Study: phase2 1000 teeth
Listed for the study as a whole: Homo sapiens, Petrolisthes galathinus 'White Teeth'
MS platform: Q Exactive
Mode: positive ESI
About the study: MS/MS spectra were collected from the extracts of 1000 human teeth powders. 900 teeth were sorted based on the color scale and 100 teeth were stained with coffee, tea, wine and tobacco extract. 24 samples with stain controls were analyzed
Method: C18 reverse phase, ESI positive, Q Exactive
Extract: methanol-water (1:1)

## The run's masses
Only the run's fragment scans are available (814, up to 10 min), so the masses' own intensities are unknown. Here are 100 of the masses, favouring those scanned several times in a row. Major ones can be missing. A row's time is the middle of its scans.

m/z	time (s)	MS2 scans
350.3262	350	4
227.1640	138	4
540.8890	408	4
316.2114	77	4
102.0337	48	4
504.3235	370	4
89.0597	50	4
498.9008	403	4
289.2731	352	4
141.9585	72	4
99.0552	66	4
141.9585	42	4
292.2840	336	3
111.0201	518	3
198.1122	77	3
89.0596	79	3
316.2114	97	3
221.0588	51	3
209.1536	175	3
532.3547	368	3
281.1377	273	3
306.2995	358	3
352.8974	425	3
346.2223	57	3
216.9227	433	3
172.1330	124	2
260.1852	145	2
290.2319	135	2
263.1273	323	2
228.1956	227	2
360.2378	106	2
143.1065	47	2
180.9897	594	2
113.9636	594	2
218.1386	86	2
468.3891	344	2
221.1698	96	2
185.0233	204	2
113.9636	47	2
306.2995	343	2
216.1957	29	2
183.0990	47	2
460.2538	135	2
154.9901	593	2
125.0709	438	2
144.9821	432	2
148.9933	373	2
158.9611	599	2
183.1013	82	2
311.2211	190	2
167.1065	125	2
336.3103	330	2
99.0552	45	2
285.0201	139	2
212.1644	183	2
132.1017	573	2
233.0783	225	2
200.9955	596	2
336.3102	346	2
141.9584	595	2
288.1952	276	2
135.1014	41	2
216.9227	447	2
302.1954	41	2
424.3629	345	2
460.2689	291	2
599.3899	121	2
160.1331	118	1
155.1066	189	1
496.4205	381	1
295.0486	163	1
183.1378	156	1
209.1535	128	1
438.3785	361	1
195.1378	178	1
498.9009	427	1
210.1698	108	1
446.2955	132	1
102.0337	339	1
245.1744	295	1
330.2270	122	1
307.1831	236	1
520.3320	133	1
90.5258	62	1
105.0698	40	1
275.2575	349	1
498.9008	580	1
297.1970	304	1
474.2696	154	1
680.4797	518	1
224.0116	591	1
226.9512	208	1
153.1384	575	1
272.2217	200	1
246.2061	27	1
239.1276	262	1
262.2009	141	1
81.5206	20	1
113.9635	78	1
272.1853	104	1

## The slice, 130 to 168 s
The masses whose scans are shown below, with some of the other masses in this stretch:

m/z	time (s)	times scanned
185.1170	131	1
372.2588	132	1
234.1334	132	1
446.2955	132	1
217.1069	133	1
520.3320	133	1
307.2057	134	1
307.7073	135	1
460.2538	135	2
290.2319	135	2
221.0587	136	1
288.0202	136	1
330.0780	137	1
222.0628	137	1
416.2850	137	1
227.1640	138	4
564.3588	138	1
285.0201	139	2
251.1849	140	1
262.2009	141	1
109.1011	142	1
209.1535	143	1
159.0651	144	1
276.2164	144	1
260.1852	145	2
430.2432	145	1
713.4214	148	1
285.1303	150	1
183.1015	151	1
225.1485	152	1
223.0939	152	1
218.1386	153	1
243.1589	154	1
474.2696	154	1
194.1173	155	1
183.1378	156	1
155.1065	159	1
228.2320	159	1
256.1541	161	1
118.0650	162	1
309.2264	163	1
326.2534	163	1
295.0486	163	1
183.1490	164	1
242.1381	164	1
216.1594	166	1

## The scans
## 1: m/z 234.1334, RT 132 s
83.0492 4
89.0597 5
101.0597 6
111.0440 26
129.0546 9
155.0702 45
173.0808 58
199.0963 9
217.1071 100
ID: Peaks explained: 217.1071 C10H17O5+, 173.0808 C8H13O4+, 155.0702 C8H11O3+, 111.0440 C6H7O2+. The ion is C10H20NO5+. Estimated probability 1.00.

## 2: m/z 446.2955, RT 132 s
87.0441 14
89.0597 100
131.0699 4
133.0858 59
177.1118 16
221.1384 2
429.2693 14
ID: Peaks explained: 177.1118 C8H17O4+, 133.0858 C6H13O3+, 89.0597 C4H9O2+. C19H44NO10+; most likely C19H40O10 as [M+NH4]+. No structure assigned. Estimated probability 0.99. Likely class: Organooxygen compounds.
Possible structures for C19H40O10 [M+NH4]+ (probability): CC(O)COCCOCCOCCOCCOCCOCCOCCOCCO: 0.27; CC(CO)OCCOCCOCCOCCOCCOCCOCCOCCO (in silico): 0.09; nonaethylene glycol monomethyl ether, COCCOCCOCCOCCOCCOCCOCCOCCOCCO: 0.07; OCCCOCCOCCOCCOCCOCCOCCOCCOCCO (in silico): 0.04; something else: 0.53

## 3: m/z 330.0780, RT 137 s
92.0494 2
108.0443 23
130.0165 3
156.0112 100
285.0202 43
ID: Formula candidates: C17H16NO4S+ 0.18. Precursor loses C2H7N to 285.0202.

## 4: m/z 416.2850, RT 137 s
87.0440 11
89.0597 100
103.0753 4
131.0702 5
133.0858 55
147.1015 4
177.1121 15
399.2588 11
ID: Fragment formulas: 133.0858 C6H13O3+, 89.0597 C4H9O2+. C18H42NO9+; most likely C18H38O9 as [M+NH4]+. No structure assigned. Estimated probability 0.98. Likely class: Organooxygen compounds.
Possible structures for C18H38O9 [M+NH4]+ (probability): CC(O)COC(C)COCCOCCOCCOCCOCCOCCO (in silico): 0.13; COCCOCCOCCOCCOCCOCCOCCOCCCO: 0.05; COCCOCCOCCOCCOCCOCCOCCOCCOC: 0.05; CC(CO)OCC(C)OCCOCCOCCOCCOCCOCCO (in silico): 0.03; something else: 0.74

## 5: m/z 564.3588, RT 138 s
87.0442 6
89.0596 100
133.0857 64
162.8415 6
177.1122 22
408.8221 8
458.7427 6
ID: Fragments: 177.1122 C8H17O4+, 133.0857 C6H13O3+, 89.0596 C4H9O2+, 87.0442 C4H7O2+. C24H50O13, seen as [M+NH4]+; assigned to dodecaethylene glycol, OCCOCCOCCOCCOCCOCCOCCOCCOCCOCCOCCOCCO. Estimated probability 0.96. Likely class: Organooxygen compounds.
Possible structures for C24H50O13 [M+NH4]+ (probability): dodecaethylene glycol, OCCOCCOCCOCCOCCOCCOCCOCCOCCOCCOCCOCCO: 0.96; something else: 0.04

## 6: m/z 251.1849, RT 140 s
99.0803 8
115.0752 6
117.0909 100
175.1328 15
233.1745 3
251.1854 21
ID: Fragment formulas: 175.1328 C9H19O3+, 117.0909 C6H13O2+, 115.0752 C6H11O2+, 99.0803 C6H11O+. C12H27O5+; most likely C12H26O5 as [M+H]+. No structure assigned. Estimated probability 1.00. Likely class: Organooxygen compounds.
Possible structures for C12H26O5 [M+H]+ (probability): CC(O)COCC(C)OC(C)COCC(C)O: 0.29; Tetrapropylene glycol, CC(O)COC(C)COC(C)COC(C)CO: 0.18; CC(O)COC(C)COCC(C)OCC(C)O: 0.17; 1-[2-[2-(2-hydroxypropoxy)propoxy]propoxy]propan-2-ol, CC(O)COCC(C)OCC(C)OCC(C)O: 0.09; 3-[3-[3-(3-hydroxypropoxy)propoxy]propoxy]propan-1-ol, OCCCOCCCOCCCOCCCO: 0.09; something else: 0.18

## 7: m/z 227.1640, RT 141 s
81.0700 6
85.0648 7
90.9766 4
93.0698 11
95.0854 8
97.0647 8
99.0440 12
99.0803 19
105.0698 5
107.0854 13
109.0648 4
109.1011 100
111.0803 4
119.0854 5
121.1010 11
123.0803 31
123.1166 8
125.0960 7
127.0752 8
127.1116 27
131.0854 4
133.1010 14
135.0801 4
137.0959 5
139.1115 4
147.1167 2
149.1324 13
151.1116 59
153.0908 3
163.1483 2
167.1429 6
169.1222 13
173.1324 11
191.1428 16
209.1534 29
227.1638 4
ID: Assigned product ions: 151.1116 C10H15O+, 109.1011 C8H13+. The ion is C13H23O3+. Estimated probability 1.00.

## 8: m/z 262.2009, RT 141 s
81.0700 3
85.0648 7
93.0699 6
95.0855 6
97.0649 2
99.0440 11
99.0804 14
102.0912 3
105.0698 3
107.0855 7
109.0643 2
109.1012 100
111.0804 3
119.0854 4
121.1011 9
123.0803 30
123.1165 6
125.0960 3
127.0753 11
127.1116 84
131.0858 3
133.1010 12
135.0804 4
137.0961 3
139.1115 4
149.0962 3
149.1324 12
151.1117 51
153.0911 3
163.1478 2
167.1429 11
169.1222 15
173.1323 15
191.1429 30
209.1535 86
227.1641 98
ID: Peaks explained: 227.1641 C13H23O3+, 109.1012 C8H13+. C13H28NO4+; most likely C13H24O4 as [M+NH4]+. No structure assigned. Estimated probability 0.99.
Possible structures for C13H24O4 [M+NH4]+ (probability): CC(=O)CCC(O)C1(C)CCC(C(C)(C)O)O1: 0.11; something else: 0.89

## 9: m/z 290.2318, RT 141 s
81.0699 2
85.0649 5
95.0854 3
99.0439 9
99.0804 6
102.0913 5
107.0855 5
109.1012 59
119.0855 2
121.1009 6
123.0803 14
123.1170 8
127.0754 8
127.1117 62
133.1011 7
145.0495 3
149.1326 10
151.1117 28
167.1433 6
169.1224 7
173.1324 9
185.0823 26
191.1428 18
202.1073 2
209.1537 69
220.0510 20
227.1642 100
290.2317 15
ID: Peaks explained: 227.1642 C13H23O3+, 209.1537 C13H21O2+, 127.1117 C8H15O+, 109.1012 C8H13+. C15H32NO4+; most likely C15H28O4 as [M+NH4]+. No structure assigned. Estimated probability 0.83.

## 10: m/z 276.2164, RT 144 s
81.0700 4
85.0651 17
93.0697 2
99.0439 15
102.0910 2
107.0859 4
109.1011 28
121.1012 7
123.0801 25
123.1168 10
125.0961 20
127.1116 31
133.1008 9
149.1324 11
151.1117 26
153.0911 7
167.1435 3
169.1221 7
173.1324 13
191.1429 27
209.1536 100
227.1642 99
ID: Assigned product ions: 227.1642 C13H23O3+, 209.1536 C13H21O2+, 191.1429 C13H19O+, 151.1117 C10H15O+, 127.1116 C8H15O+, 109.1011 C8H13+. C14H30NO4+; most likely C14H26O4 as [M+NH4]+. No structure assigned. Estimated probability 0.99.

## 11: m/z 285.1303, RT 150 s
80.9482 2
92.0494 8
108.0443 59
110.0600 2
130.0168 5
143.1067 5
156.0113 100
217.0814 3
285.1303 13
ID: The ion is C12H22NaO6+. This ion alone may not settle the call. Much of the strong signal is not assigned to this ion.

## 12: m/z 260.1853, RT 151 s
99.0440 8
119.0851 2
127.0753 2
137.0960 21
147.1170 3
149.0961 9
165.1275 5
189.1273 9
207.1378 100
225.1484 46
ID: Fragments: 225.1484 C13H21O3+, 207.1378 C13H19O2+. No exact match. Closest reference: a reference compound, CC(C)(O)C1CC=C(CCO)C(O)C1 ([M+NH4]+ 218.1751), shifted by +42.0106 (+C2H2O). Likely C13H22O4, observed as [M+NH4]+. The formula is firmer than the structure.

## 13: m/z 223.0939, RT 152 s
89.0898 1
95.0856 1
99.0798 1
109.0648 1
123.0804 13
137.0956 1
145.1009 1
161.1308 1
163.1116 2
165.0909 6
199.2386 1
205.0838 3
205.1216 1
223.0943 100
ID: Assigned ions: 205.0838 C10H14NaO3+, 165.0909 C10H13O2+, 137.0956 C9H13O+, 123.0804 C8H11O+, 109.0648 C7H9O+, 99.0798 C6H11O+. Tentative composition C10H16NaO4+. Estimated probability 0.60.
Possible structures for C10H16O4 [M+Na]+ (probability): 2-ethoxycarbonylcyclohexane-1-carboxylic acid, CCOC(=O)C1CCCCC1C(=O)O: 0.11; something else: 0.89

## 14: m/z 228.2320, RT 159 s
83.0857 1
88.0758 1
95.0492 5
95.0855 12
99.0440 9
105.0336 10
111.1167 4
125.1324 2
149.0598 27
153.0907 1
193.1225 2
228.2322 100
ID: The ion is C14H30NO+. This scan alone may not settle the call.

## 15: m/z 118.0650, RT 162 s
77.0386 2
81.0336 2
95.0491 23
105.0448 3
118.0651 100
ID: Tentative composition C8H8N+.

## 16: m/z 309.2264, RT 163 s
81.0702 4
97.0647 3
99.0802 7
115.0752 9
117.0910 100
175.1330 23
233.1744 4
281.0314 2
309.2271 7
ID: Peaks explained: 175.1330 C9H19O3+, 117.0910 C6H13O2+, 115.0752 C6H11O2+, 99.0802 C6H11O+, 81.0702 C6H9+. [M+H]+ of C15H32O6; a weak lead is PPG (5), CC(O)COC(C)COC(C)COC(C)COC(C)CO or something close to it. Estimated probability 0.50. Likely class: Organooxygen compounds.
Possible structures for C15H32O6 [M+H]+ (probability): PPG (5), CC(O)COC(C)COC(C)COC(C)COC(C)CO: 0.20; OCCCOCCCOCCCOCCCOCCCO: 0.10; CC(O)COCC(C)OC(C)COCC(C)OC(C)CO: 0.08; CC(O)COC(C)COCC(C)OCC(C)OCC(C)O: 0.05; CC(O)COCC(C)OCC(C)OCC(C)OCC(C)O (in silico): 0.03; something else: 0.54

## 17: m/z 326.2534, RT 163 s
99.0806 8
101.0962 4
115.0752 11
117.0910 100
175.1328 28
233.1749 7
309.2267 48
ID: Comes out with scan 16, and together they fit one molecule, C15H32O6, as [M+H]+ there and [M+NH4]+ here. Assigned ions: 309.2267 C15H33O6+, 117.0910 C6H13O2+. [M+NH4]+ of C15H32O6; a weak lead is PPG (5), CC(O)COC(C)COC(C)COC(C)COC(C)CO or something close to it. Estimated probability 0.57. Likely class: Organooxygen compounds.
Possible structures for C15H32O6 [M+NH4]+ (probability): PPG (5), CC(O)COC(C)COC(C)COC(C)COC(C)CO: 0.33; OCCCOCCCOCCCOCCCOCCCO: 0.22; CC(O)COCC(C)OCC(C)OCC(C)OCC(C)O (in silico): 0.06; CC(O)COC(C)COCC(C)OCC(C)OCC(C)O: 0.04; CC(O)COCC(C)OC(C)COCC(C)OC(C)CO: 0.03; something else: 0.32

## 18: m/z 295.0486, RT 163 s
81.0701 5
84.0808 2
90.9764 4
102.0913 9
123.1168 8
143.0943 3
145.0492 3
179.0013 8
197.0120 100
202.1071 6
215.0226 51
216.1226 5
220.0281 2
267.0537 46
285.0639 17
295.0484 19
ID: Precursor loses CO to 267.0537.

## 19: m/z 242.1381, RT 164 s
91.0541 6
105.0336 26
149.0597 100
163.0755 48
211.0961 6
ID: Assigned product ions: 211.0961 C11H15O4+, 163.0755 C10H11O2+, 149.0597 C9H9O2+, 105.0336 C7H5O+, 91.0541 C7H7+. The ion is C12H20NO4+. Estimated probability 0.96.

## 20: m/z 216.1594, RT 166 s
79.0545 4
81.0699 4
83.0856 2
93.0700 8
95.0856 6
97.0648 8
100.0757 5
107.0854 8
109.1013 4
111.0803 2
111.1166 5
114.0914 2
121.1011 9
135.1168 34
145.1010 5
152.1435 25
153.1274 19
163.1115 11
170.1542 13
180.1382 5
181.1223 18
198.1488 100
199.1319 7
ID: Fragments: 198.1488 C11H20NO2+, 181.1223 C11H17O2+, 170.1542 C10H20NO+, 153.1274 C10H17O+, 152.1435 C10H18N+, 135.1168 C10H15+. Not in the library, but it fragments like a known compound (CCCC(C)CC(CN)CC(=O)O) offset by +27.9949 = +CO. So [M+H]+ of C11H21NO3. The formula is firmer than the structure.

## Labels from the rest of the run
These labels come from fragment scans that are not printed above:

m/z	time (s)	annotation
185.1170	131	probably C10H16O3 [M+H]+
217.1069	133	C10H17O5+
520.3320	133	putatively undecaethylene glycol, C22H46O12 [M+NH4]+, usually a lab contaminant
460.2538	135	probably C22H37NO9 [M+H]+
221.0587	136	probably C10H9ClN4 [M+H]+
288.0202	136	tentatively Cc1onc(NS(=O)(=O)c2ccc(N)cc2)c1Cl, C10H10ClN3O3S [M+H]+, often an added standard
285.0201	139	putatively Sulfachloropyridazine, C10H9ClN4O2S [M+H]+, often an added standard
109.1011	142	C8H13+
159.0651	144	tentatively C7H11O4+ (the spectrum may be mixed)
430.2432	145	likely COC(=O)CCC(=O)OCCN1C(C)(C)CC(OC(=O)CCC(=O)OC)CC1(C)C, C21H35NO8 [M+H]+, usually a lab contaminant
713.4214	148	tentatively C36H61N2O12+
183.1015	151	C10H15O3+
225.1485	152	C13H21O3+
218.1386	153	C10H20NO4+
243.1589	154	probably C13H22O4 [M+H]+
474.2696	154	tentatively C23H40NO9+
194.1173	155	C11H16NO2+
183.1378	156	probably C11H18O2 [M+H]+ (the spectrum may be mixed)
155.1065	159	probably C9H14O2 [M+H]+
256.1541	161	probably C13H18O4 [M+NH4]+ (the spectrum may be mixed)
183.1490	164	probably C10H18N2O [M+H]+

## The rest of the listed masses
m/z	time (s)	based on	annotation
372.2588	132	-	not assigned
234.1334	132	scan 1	C10H20NO5+
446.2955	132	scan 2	probably C19H40O10 [M+NH4]+
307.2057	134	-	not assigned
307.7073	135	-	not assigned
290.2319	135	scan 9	probably C15H28O4 [M+NH4]+
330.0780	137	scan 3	not assigned
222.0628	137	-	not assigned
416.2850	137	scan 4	probably C18H38O9 [M+NH4]+
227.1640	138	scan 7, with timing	probably [M+H-H2O]+ of the molecule that gives 262.2009 (C13H24O4)
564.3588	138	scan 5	dodecaethylene glycol, C24H50O13 [M+NH4]+, usually a lab contaminant
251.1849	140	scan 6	probably C12H26O5 [M+H]+
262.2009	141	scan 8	probably C13H24O4 [M+NH4]+
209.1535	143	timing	probably [M+H-2H2O]+ of the molecule that gives 262.2009 (C13H24O4)
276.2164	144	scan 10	probably C14H26O4 [M+NH4]+
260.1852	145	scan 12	probably C13H22O4 [M+NH4]+
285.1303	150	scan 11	probably C12H22NaO6+ (the spectrum may be mixed)
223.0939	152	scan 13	tentatively C10H16NaO4+
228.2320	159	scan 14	probably C14H30NO+
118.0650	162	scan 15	tentatively C8H8N+
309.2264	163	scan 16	tentatively PPG (5) or an isomer, C15H32O6 [M+H]+, usually a lab contaminant
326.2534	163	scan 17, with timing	probably [M+NH4]+ of the molecule that gives 309.2264 (tentatively PPG (5) or an isomer), usually a lab contaminant
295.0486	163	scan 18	not assigned
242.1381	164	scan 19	C12H20NO4+
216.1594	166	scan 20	probably C11H21NO3 [M+H]+

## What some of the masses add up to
- At 141 s, 3 masses probably come from one molecule, C13H24O4: 262.2009 [M+NH4]+, 227.1640 [M+H-H2O]+ and 209.1535 [M+H-2H2O]+.
- At 163 s, 2 masses probably come from one molecule, tentatively PPG (5) or an isomer (C15H32O6), usually a lab contaminant: 309.2264 [M+H]+ and 326.2534 [M+NH4]+.